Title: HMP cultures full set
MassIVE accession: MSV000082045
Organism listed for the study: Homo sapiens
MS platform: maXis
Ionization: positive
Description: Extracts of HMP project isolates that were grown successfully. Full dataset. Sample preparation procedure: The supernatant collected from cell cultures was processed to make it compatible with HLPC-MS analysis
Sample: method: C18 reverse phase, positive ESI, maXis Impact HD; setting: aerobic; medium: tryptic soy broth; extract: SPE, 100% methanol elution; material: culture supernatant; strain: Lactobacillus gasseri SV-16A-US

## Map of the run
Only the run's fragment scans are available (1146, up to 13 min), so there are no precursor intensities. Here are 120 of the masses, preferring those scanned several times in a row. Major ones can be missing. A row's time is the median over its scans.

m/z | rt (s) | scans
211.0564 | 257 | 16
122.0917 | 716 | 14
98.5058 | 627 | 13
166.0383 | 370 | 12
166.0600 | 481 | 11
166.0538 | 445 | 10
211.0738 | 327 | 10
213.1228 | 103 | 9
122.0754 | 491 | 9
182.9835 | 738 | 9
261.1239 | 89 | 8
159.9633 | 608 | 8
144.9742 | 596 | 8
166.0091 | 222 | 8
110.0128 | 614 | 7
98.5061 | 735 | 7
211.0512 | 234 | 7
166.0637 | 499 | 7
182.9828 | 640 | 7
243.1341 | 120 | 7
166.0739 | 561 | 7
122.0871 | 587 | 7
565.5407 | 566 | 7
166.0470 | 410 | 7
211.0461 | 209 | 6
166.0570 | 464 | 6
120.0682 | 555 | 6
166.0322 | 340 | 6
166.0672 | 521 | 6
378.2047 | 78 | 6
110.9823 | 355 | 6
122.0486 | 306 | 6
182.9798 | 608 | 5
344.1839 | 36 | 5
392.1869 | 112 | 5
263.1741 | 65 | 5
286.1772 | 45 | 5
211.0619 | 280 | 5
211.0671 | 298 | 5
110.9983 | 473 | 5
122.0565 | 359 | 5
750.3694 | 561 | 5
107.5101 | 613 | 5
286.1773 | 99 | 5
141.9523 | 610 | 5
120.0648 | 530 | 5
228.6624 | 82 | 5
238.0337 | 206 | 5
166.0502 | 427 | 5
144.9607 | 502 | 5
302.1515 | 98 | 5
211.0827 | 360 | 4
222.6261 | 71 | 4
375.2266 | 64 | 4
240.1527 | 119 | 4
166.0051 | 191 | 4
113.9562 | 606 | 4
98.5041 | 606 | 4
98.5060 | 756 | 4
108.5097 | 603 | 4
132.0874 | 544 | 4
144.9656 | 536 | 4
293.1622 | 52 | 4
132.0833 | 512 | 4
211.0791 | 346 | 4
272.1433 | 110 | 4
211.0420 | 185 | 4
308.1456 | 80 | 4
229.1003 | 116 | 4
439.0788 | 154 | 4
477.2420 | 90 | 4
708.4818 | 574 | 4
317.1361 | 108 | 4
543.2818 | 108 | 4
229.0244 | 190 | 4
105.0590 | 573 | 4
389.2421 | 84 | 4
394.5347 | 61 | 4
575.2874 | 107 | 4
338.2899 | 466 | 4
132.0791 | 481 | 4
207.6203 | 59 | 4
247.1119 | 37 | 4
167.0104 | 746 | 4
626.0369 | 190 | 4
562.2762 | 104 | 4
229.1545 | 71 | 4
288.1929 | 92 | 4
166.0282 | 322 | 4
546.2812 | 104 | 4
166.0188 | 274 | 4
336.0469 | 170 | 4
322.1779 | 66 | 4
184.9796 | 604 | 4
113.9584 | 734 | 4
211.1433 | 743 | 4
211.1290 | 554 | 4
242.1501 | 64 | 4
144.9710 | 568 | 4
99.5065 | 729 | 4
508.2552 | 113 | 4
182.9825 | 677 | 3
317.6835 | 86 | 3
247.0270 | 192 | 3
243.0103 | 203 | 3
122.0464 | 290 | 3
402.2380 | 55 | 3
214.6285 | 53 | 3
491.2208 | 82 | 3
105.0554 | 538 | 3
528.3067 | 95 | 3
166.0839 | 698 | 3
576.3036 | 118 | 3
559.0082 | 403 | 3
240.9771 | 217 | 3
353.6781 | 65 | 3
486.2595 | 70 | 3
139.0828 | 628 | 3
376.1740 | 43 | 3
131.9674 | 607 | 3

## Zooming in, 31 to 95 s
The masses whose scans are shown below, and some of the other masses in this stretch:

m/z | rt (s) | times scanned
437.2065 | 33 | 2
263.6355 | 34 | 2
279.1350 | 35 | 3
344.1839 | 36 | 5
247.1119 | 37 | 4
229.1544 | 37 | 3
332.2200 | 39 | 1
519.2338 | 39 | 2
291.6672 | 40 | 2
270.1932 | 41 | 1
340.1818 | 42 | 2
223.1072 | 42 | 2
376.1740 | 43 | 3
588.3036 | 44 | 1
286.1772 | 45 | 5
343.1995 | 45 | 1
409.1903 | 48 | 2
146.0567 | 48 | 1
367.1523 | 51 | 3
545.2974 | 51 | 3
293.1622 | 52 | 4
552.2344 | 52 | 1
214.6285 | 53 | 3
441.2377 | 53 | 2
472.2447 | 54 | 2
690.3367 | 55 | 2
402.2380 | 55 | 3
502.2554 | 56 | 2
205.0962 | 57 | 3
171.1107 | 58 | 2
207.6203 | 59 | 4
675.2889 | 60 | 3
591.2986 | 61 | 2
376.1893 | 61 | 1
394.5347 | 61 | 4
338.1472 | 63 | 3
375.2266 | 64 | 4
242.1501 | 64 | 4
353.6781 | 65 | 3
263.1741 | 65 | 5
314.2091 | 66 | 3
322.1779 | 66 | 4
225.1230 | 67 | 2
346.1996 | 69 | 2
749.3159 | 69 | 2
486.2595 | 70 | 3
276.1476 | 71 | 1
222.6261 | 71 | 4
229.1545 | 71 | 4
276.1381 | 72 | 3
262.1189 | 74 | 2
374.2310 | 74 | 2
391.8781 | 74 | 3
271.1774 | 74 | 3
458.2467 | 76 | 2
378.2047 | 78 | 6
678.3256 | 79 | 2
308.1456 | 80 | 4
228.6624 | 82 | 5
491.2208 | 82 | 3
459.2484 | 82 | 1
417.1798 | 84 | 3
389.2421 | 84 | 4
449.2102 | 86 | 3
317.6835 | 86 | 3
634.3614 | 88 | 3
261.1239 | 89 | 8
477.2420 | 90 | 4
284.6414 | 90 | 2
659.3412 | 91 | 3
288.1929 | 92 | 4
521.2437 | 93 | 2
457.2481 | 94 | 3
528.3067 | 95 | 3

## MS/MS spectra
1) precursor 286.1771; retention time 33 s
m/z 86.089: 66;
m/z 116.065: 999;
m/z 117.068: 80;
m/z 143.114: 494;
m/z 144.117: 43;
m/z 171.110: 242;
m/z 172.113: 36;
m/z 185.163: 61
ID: Ion formula probably C13H24N3O4+. This scan alone may not settle the call. Much of the strong signal is not assigned to this ion.

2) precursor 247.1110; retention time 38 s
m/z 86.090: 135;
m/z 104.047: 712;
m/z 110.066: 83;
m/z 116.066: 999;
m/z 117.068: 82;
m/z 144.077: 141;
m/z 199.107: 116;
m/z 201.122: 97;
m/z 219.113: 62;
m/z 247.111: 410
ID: Ion formula probably C10H19N2O3S+.
Possible structures for C10H18N2O3S [M+H]+ (probability): Methionylproline, CSCCC(N)C(=O)N1CCCC1C(=O)O: 48%; not listed: 52%
Annotated peaks: 247.111 = C10H19N2O3S+ (precursor); 201.122 = C9H17N2O3+; 199.107 = C9H15N2O3+

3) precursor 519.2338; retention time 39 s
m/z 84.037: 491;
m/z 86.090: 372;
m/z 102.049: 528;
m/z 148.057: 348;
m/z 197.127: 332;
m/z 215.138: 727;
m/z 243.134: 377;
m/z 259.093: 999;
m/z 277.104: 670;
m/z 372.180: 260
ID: C21H35N4O11+; most likely C21H34N4O11 as [M+H]+. No structure assigned. This scan alone may not settle the call.
Annotated peaks: 277.104 = C10H17N2O7+; 259.093 = C10H15N2O6+; 243.134 = C11H19N2O4+; 215.138 = C10H19N2O3+; 197.127 = C10H17N2O2+

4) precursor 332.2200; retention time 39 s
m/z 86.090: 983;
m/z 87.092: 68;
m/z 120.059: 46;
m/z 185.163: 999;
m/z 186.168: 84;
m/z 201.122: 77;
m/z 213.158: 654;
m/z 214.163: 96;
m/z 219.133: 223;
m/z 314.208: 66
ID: C15H30N3O5+; most likely C15H29N3O5 as [M+H]+. No structure assigned.

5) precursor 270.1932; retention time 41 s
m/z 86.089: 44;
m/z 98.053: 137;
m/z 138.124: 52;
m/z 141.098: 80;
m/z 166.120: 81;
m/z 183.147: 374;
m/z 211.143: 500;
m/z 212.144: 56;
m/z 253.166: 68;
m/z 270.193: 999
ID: C12H24N5O2+; most likely C12H23N5O2 as [M+H]+. No structure assigned. Likely class: Carboxylic acids and derivatives.
Possible structures for C12H23N5O2 [M+H]+ (probability): cyclo(L-Leu-Arg), CC(C)CC1NC(=O)C(CCCNC(=N)N)NC1=O: 16%; not listed: 84%
Annotated peaks: 270.193 = C12H24N5O2+ (precursor); 253.166 = C12H21N4O2+; 211.143 = C11H19N2O2+; 166.120 = C8H14N4+•

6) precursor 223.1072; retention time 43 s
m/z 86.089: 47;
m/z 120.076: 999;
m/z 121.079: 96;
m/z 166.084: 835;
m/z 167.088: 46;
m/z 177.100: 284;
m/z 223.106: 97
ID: Composition C11H15N2O3+; not identified further. This scan alone may not settle the call. Much of the strong signal is not assigned to this ion.

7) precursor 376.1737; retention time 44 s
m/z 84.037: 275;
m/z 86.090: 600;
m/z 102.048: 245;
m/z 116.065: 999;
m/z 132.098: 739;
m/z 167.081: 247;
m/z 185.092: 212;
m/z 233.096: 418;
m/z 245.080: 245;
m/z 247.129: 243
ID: Ion formula probably C15H26N3O8+. This scan alone may not settle the call. Much of the strong signal is not assigned to this ion.

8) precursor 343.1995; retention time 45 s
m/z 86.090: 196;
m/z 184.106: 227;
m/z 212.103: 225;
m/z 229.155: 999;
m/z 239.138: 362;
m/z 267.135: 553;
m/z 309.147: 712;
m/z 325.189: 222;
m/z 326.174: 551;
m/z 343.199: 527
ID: Ion formula probably C15H27N4O5+. This scan alone may not settle the call.
Annotated peaks: 343.199 = C15H27N4O5+ (precursor); 325.189 = C15H25N4O4+; 267.135 = C13H19N2O4+; 239.138 = C12H19N2O3+; 229.155 = C11H21N2O3+

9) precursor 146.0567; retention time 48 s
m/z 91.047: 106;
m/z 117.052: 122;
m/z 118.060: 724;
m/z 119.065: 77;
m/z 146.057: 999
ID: Ranked ion formulas (unconfirmed): C4H8N3O3+ 0.09.

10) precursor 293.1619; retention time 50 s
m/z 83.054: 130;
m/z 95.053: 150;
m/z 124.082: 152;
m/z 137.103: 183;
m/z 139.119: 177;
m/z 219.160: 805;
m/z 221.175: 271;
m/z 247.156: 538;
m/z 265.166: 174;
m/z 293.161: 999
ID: Ion formula probably C14H21N4O3+. This scan alone may not settle the call.
Annotated peaks: 293.161 = C14H21N4O3+ (precursor); 265.166 = C13H21N4O2+; 247.156 = C13H19N4O+; 221.175 = C12H21N4+; 219.160 = C12H19N4+

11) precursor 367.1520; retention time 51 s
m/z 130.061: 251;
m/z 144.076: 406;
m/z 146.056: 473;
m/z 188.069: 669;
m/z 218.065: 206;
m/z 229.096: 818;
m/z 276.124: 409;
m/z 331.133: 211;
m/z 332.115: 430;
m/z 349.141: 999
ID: [M+H]+ of C17H22N2O7; probably 1-beta-D-Glucopyranosyl-L-tryptophan, NC(Cc1cn(C2OC(CO)C(O)C(O)C2O)c2ccccc12)C(=O)O or a near isomer.
Annotated peaks: 349.141 = C17H21N2O6+; 276.124 = C15H18NO4+; 229.096 = C13H13N2O2+; 218.065 = C8H12NO6+; 188.069 = C11H10NO2+

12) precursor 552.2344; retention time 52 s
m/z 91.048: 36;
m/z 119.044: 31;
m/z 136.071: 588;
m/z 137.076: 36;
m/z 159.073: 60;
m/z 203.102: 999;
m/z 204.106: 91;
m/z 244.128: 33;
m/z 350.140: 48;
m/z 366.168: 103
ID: Ion formula probably C24H34N5O10+. This scan alone may not settle the call.
Possible structures for C24H33N5O10 [M+H]+ (probability): CC(NC(=O)C(N)CC(=O)O)C(=O)NC(Cc1ccc(O)cc1)C(=O)N1CCCC1C(=O)NC(CO)C(=O)O: 34%; not listed: 66%
Annotated peaks: 366.168 = C22H24NO4+; 350.140 = C21H20NO4+; 203.102 = C8H15N2O4+; 136.071 = C3H10N3O3+

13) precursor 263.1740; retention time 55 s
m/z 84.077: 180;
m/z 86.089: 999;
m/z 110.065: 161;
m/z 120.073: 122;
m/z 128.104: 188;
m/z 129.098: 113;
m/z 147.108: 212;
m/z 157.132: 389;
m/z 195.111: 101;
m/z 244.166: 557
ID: Precursor loses C5H8 to 195.111.

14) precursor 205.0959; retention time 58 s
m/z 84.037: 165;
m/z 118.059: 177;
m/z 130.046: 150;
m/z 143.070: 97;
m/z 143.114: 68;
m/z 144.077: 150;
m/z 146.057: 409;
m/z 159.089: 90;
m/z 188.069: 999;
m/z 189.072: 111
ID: Composition C11H13N2O2+; not identified further. This scan alone may not settle the call. Much of the strong signal is not assigned to this ion.

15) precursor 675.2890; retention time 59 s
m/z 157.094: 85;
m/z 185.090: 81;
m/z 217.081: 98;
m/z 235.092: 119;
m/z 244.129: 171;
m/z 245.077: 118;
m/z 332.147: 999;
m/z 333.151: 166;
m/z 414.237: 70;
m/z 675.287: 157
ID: C27H43N6O14+; most likely C27H42N6O14 as [M+H]+. No structure assigned. Likely class: Polypeptides.
Possible structures for C27H42N6O14 [M+H]+ (probability): CC(C)C(NC(=O)C(CC(=O)O)NC(=O)C(N)CCC(=O)O)C(=O)N1CCCC1C(=O)NC(CO)C(=O)NC(CCC(=O)O)C(=O)O (in silico): 11%; CC(C)C(NC(=O)C(CCC(=O)O)NC(=O)C(N)CC(=O)O)C(=O)N1CCCC1C(=O)NC(CO)C(=O)NC(CCC(=O)O)C(=O)O (in silico): 4%; not listed: 85%
Annotated peaks: 675.287 = C27H43N6O14+ (precursor); 414.237 = C23H32N3O4+; 244.129 = C10H18N3O4+

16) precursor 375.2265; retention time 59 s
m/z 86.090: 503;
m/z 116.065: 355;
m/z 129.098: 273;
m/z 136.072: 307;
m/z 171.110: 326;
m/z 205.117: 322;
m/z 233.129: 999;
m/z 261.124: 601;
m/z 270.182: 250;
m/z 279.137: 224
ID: Ion formula probably C16H31N4O6+. This scan alone may not settle the call.
Annotated peaks: 261.124 = C14H17N2O3+; 233.129 = C13H17N2O2+; 205.117 = C8H17N2O4+; 136.072 = C3H10N3O3+

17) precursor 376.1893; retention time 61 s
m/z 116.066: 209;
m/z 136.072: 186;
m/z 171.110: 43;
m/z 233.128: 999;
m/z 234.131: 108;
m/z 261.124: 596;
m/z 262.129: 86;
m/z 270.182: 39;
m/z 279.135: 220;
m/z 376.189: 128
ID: [M+H]+ of C19H25N3O5; probably Pro-Tyr-Pro, O=C(NC(Cc1ccc(O)cc1)C(=O)N1CCCC1C(=O)O)C1CCCN1 or a near isomer.
Annotated peaks: 376.189 = C19H26N3O5+ (precursor); 261.124 = C14H17N2O3+; 233.128 = C13H17N2O2+; 136.072 = C3H10N3O3+

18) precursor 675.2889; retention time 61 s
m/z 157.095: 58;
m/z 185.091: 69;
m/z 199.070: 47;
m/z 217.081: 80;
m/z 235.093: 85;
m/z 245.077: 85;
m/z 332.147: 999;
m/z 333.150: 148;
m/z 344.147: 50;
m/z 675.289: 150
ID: C27H43N6O14+; most likely C27H42N6O14 as [M+H]+. No structure assigned. Likely class: Polypeptides.
Possible structures for C27H42N6O14 [M+H]+ (probability): CC(C)C(NC(=O)C(CC(=O)O)NC(=O)C(N)CCC(=O)O)C(=O)N1CCCC1C(=O)NC(CO)C(=O)NC(CCC(=O)O)C(=O)O (in silico): 11%; CC(C)C(NC(=O)C(CCC(=O)O)NC(=O)C(N)CC(=O)O)C(=O)N1CCCC1C(=O)NC(CO)C(=O)NC(CCC(=O)O)C(=O)O (in silico): 4%; not listed: 85%
Annotated peaks: 675.289 = C27H43N6O14+ (precursor); 199.070 = C8H11N2O4+; 185.091 = C8H13N2O3+

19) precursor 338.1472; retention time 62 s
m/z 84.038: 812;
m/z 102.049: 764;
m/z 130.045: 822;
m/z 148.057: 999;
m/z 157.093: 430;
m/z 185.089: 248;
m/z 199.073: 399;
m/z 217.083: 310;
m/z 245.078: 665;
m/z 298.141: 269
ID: Ranked ion formulas (unconfirmed): C17H19F3N3O+ 0.14.

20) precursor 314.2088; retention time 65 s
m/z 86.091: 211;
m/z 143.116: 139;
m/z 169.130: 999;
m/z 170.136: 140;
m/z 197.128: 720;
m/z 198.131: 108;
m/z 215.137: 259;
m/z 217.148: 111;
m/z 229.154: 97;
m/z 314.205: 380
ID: Composition C15H28N3O4+; not identified further. This scan alone may not settle the call. Much of the strong signal is not assigned to this ion.

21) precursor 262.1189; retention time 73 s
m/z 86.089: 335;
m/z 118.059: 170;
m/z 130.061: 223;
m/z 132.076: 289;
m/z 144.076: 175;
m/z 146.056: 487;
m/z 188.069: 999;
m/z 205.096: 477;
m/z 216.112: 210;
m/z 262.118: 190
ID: Ion formula probably C13H16N3O3+. May be an in-source fragment.
Annotated peaks: 262.118 = C13H16N3O3+ (precursor); 216.112 = C12H14N3O+; 205.096 = C11H13N2O2+; 188.069 = C11H10NO2+; 146.056 = C4H8N3O3+; 144.076 = C5H10N3O2+; 132.076 = C4H10N3O2+; 130.061 = C4H8N3O2+

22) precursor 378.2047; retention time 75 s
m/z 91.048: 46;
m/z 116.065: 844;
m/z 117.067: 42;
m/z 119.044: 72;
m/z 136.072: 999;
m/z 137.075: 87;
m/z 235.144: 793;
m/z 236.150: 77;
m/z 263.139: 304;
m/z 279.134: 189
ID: C19H28N3O5+; most likely C19H27N3O5 as [M+H]+. No structure assigned. Likely class: Carboxylic acids and derivatives.
Possible structures for C19H27N3O5 [M+H]+ (probability): Tyr-Val-Pro, CC(C)C(NC(=O)C(N)Cc1ccc(O)cc1)C(=O)N1CCCC1C(=O)O: 15%; Val-Tyr-Pro, CC(C)C(N)C(=O)NC(Cc1ccc(O)cc1)C(=O)N1CCCC1C(=O)O: 7%; not listed: 78%
Annotated peaks: 279.134 = C14H19N2O4+; 263.139 = C14H19N2O3+; 235.144 = C13H19N2O2+; 136.072 = C3H10N3O3+; 119.044 = C3H7N2O3+

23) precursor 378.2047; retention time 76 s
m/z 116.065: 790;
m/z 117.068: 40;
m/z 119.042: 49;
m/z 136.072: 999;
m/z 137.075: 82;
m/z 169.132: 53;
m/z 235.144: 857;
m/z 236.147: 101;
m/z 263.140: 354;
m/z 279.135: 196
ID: C19H28N3O5+; most likely C19H27N3O5 as [M+H]+. No structure assigned. Likely class: Carboxylic acids and derivatives.
Possible structures for C19H27N3O5 [M+H]+ (probability): Tyr-Val-Pro, CC(C)C(NC(=O)C(N)Cc1ccc(O)cc1)C(=O)N1CCCC1C(=O)O: 15%; Val-Tyr-Pro, CC(C)C(N)C(=O)NC(Cc1ccc(O)cc1)C(=O)N1CCCC1C(=O)O: 7%; not listed: 78%
Annotated peaks: 279.135 = C14H19N2O4+; 263.140 = C14H19N2O3+; 235.144 = C13H19N2O2+; 169.132 = C9H17N2O+; 136.072 = C3H10N3O3+

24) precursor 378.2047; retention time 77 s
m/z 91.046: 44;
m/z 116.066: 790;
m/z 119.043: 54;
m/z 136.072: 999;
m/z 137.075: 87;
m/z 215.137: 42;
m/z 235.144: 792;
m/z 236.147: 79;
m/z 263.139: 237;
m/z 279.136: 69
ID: C19H28N3O5+; most likely C19H27N3O5 as [M+H]+. No structure assigned. Likely class: Carboxylic acids and derivatives.
Possible structures for C19H27N3O5 [M+H]+ (probability): Tyr-Val-Pro, CC(C)C(NC(=O)C(N)Cc1ccc(O)cc1)C(=O)N1CCCC1C(=O)O: 15%; Val-Tyr-Pro, CC(C)C(N)C(=O)NC(Cc1ccc(O)cc1)C(=O)N1CCCC1C(=O)O: 7%; not listed: 78%
Annotated peaks: 263.139 = C14H19N2O3+; 235.144 = C13H19N2O2+; 136.072 = C3H10N3O3+

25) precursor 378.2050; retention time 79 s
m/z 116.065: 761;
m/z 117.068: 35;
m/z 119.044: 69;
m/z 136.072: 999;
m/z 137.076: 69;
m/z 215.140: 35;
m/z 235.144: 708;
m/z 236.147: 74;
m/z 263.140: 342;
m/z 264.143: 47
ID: C19H28N3O5+; most likely C19H27N3O5 as [M+H]+. No structure assigned. Likely class: Carboxylic acids and derivatives.
Possible structures for C19H27N3O5 [M+H]+ (probability): Tyr-Val-Pro, CC(C)C(NC(=O)C(N)Cc1ccc(O)cc1)C(=O)N1CCCC1C(=O)O: 15%; Val-Tyr-Pro, CC(C)C(N)C(=O)NC(Cc1ccc(O)cc1)C(=O)N1CCCC1C(=O)O: 7%; not listed: 78%
Annotated peaks: 263.140 = C14H19N2O3+; 235.144 = C13H19N2O2+; 136.072 = C3H10N3O3+; 119.044 = C3H7N2O3+

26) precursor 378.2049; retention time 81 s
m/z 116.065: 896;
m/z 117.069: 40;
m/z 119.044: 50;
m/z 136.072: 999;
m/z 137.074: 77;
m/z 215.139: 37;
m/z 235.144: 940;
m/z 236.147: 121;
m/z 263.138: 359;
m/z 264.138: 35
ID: C19H28N3O5+; most likely C19H27N3O5 as [M+H]+. No structure assigned. Likely class: Carboxylic acids and derivatives.
Possible structures for C19H27N3O5 [M+H]+ (probability): Tyr-Val-Pro, CC(C)C(NC(=O)C(N)Cc1ccc(O)cc1)C(=O)N1CCCC1C(=O)O: 15%; Val-Tyr-Pro, CC(C)C(N)C(=O)NC(Cc1ccc(O)cc1)C(=O)N1CCCC1C(=O)O: 7%; not listed: 78%
Annotated peaks: 263.138 = C14H19N2O3+; 235.144 = C13H19N2O2+; 136.072 = C3H10N3O3+; 119.044 = C3H7N2O3+

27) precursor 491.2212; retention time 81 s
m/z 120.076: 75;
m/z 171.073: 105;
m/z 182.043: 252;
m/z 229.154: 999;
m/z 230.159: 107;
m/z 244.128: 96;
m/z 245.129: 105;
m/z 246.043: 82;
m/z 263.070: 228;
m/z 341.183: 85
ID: C20H35N4O8S+; most likely C20H34N4O8S as [M+H]+. No structure assigned. Likely class: Polypeptides.
Annotated peaks: 246.043 = C9H12NO5S+; 245.129 = C14H17N2O2+; 244.128 = C10H18N3O4+; 229.154 = C11H21N2O3+; 120.076 = C3H10N3O2+

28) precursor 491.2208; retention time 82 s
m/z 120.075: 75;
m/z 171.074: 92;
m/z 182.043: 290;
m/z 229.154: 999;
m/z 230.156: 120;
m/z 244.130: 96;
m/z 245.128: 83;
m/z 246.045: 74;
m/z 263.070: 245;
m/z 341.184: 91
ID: C20H35N4O8S+; most likely C20H34N4O8S as [M+H]+. No structure assigned. Likely class: Polypeptides.
Annotated peaks: 341.184 = C12H29N4O5S+; 245.128 = C14H17N2O2+; 244.130 = C10H18N3O4+; 229.154 = C11H21N2O3+

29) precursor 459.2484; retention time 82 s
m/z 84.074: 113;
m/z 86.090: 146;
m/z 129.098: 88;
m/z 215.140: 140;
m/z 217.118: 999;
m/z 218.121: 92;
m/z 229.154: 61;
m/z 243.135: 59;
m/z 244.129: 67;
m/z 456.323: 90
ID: Ion formula probably C21H41NaO7P+. The call may need more than this one scan.
Possible structures for C21H41O7P [M+Na]+ (probability): CCCCCCC=CCCCCCCCC(=O)OCC(O)COP(=O)(O)OCC (in silico): 10%; not listed: 90%

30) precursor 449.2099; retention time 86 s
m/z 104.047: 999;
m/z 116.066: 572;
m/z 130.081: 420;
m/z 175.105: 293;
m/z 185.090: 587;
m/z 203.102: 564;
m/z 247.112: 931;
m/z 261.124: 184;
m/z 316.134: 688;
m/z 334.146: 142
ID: Tentatively CSCCC(NC(=O)C(NC(=O)C(N)C(C)O)C(C)O)C(=O)N1CCCC1C(=O)O or a related isomer (C18H32N4O7S, [M+H]+). Likely class: Carboxylic acids and derivatives.
Annotated peaks: 247.112 = C10H19N2O3S+; 203.102 = C8H15N2O4+; 185.090 = C8H13N2O3+

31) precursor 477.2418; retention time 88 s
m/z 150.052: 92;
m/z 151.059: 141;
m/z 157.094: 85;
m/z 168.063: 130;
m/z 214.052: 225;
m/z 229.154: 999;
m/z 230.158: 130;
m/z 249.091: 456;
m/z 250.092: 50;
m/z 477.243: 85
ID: Composition C20H37N4O7S+; not identified further. Likely class: Polypeptides.
Annotated peaks: 229.154 = C11H21N2O3+; 214.052 = C9H12NO3S+; 151.059 = C5H11O5+

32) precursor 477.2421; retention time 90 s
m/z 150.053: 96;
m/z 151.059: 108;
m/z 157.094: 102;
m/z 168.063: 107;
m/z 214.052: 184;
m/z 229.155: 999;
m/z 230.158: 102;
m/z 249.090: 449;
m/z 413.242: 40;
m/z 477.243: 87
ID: C20H37N4O7S+; most likely C20H36N4O7S as [M+H]+. No structure assigned. Likely class: Polypeptides.
Possible structures for C20H36N4O7S [M+H]+ (probability): CCC(C)C(NC(=O)C1CCCN1C(=O)C(CCS(C)=O)NC(=O)C(N)C(C)O)C(=O)O (in silico): 8%; CC(C)CC(NC(=O)C1CCCN1C(=O)C(CCS(C)=O)NC(=O)C(N)C(C)O)C(=O)O (in silico): 3%; not listed: 89%
Annotated peaks: 229.155 = C11H21N2O3+; 214.052 = C9H12NO3S+; 151.059 = C5H11O5+

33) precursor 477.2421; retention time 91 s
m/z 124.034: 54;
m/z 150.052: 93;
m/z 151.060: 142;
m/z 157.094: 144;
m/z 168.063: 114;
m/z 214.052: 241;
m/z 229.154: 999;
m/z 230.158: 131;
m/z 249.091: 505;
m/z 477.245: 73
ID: C20H37N4O7S+; most likely C20H36N4O7S as [M+H]+. No structure assigned. Likely class: Polypeptides.
Possible structures for C20H36N4O7S [M+H]+ (probability): CCC(C)C(NC(=O)C1CCCN1C(=O)C(CCS(C)=O)NC(=O)C(N)C(C)O)C(=O)O (in silico): 8%; CC(C)CC(NC(=O)C1CCCN1C(=O)C(CCS(C)=O)NC(=O)C(N)C(C)O)C(=O)O (in silico): 3%; not listed: 89%
Annotated peaks: 229.154 = C11H21N2O3+; 214.052 = C9H12NO3S+

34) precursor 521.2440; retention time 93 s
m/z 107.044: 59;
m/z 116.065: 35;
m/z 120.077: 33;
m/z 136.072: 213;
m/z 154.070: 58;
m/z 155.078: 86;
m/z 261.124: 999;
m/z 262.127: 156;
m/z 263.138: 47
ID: Composition C28H33N4O6+; not identified further. Likely class: Carboxylic acids and derivatives.
Annotated peaks: 263.138 = C14H19N2O3+; 261.124 = C14H17N2O3+; 154.070 = C4H12NO5+; 136.072 = C3H10N3O3+; 107.044 = C2H7N2O3+

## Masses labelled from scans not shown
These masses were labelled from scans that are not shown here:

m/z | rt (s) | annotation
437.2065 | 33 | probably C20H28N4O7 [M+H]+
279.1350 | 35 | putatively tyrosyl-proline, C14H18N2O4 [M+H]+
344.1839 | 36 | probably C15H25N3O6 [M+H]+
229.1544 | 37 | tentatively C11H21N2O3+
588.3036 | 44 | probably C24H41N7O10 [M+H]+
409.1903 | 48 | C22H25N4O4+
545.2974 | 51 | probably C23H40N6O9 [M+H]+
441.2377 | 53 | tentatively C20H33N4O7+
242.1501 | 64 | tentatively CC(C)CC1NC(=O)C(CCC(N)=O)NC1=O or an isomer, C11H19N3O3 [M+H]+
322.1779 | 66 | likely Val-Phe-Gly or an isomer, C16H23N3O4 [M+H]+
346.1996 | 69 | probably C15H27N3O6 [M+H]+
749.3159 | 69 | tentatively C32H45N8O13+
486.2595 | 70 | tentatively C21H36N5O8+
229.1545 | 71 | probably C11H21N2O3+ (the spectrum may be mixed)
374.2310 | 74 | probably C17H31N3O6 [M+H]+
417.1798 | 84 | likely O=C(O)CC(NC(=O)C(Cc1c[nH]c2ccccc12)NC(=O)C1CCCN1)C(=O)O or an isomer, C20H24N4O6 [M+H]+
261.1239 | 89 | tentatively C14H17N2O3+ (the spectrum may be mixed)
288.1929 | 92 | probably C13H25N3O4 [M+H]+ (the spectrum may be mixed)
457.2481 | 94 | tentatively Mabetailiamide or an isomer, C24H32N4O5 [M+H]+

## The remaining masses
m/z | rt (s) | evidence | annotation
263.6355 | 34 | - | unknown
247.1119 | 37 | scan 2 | tentatively C10H19N2O3S+
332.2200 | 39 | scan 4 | probably C15H29N3O5 [M+H]+
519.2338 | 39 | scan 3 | probably C21H34N4O11 [M+H]+
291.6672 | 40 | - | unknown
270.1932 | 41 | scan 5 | probably C12H23N5O2 [M+H]+
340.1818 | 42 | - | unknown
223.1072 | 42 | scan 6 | probably C11H15N2O3+ (the spectrum may be mixed)
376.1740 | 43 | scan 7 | tentatively C15H26N3O8+ (the spectrum may be mixed)
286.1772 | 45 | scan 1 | tentatively C13H24N3O4+ (the spectrum may be mixed)
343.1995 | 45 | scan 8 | tentatively C15H27N4O5+
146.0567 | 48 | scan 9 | unknown
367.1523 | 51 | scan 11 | likely 1-beta-D-Glucopyranosyl-L-tryptophan or an isomer, C17H22N2O7 [M+H]+
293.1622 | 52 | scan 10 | tentatively C14H21N4O3+
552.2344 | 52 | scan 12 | tentatively C24H34N5O10+
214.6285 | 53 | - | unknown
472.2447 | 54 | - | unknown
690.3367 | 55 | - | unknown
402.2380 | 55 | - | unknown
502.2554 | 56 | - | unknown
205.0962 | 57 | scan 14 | probably C11H13N2O2+ (the spectrum may be mixed)
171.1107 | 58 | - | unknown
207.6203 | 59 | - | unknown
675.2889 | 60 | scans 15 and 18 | probably C27H42N6O14 [M+H]+
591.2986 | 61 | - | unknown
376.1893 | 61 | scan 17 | likely Pro-Tyr-Pro or an isomer, C19H25N3O5 [M+H]+
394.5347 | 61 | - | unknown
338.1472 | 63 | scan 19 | unknown
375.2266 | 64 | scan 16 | tentatively C16H31N4O6+
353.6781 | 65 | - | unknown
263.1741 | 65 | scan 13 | unknown
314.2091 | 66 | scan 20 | probably C15H28N3O4+ (the spectrum may be mixed)
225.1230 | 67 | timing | probably [M+H-NH3]+ of the molecule that gives 242.1501 (tentatively CC(C)CC1NC(=O)C(CCC(N)=O)NC1=O or an isomer)
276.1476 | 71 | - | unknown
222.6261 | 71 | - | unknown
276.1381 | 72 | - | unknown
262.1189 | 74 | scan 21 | tentatively C13H16N3O3+
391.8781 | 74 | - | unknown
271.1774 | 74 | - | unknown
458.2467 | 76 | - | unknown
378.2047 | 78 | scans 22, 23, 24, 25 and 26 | probably C19H27N3O5 [M+H]+
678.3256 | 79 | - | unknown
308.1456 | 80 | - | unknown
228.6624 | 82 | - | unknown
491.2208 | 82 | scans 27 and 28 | probably C20H34N4O8S [M+H]+
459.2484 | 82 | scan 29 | tentatively C21H41NaO7P+
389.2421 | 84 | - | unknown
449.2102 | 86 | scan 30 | tentatively CSCCC(NC(=O)C(NC(=O)C(N)C(C)O)C(C)O)C(=O)N1CCCC1C(=O)O or an isomer, C18H32N4O7S [M+H]+
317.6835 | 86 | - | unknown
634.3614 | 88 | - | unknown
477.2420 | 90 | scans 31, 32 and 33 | probably C20H36N4O7S [M+H]+
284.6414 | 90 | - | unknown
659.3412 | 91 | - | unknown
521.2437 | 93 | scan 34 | C28H33N4O6+
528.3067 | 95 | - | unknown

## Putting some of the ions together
- At 64 s, 2 masses probably come from one molecule, tentatively CC(C)CC1NC(=O)C(CCC(N)=O)NC1=O or an isomer (C11H19N3O3): 242.1501 [M+H]+ and 225.1230 [M+H-NH3]+.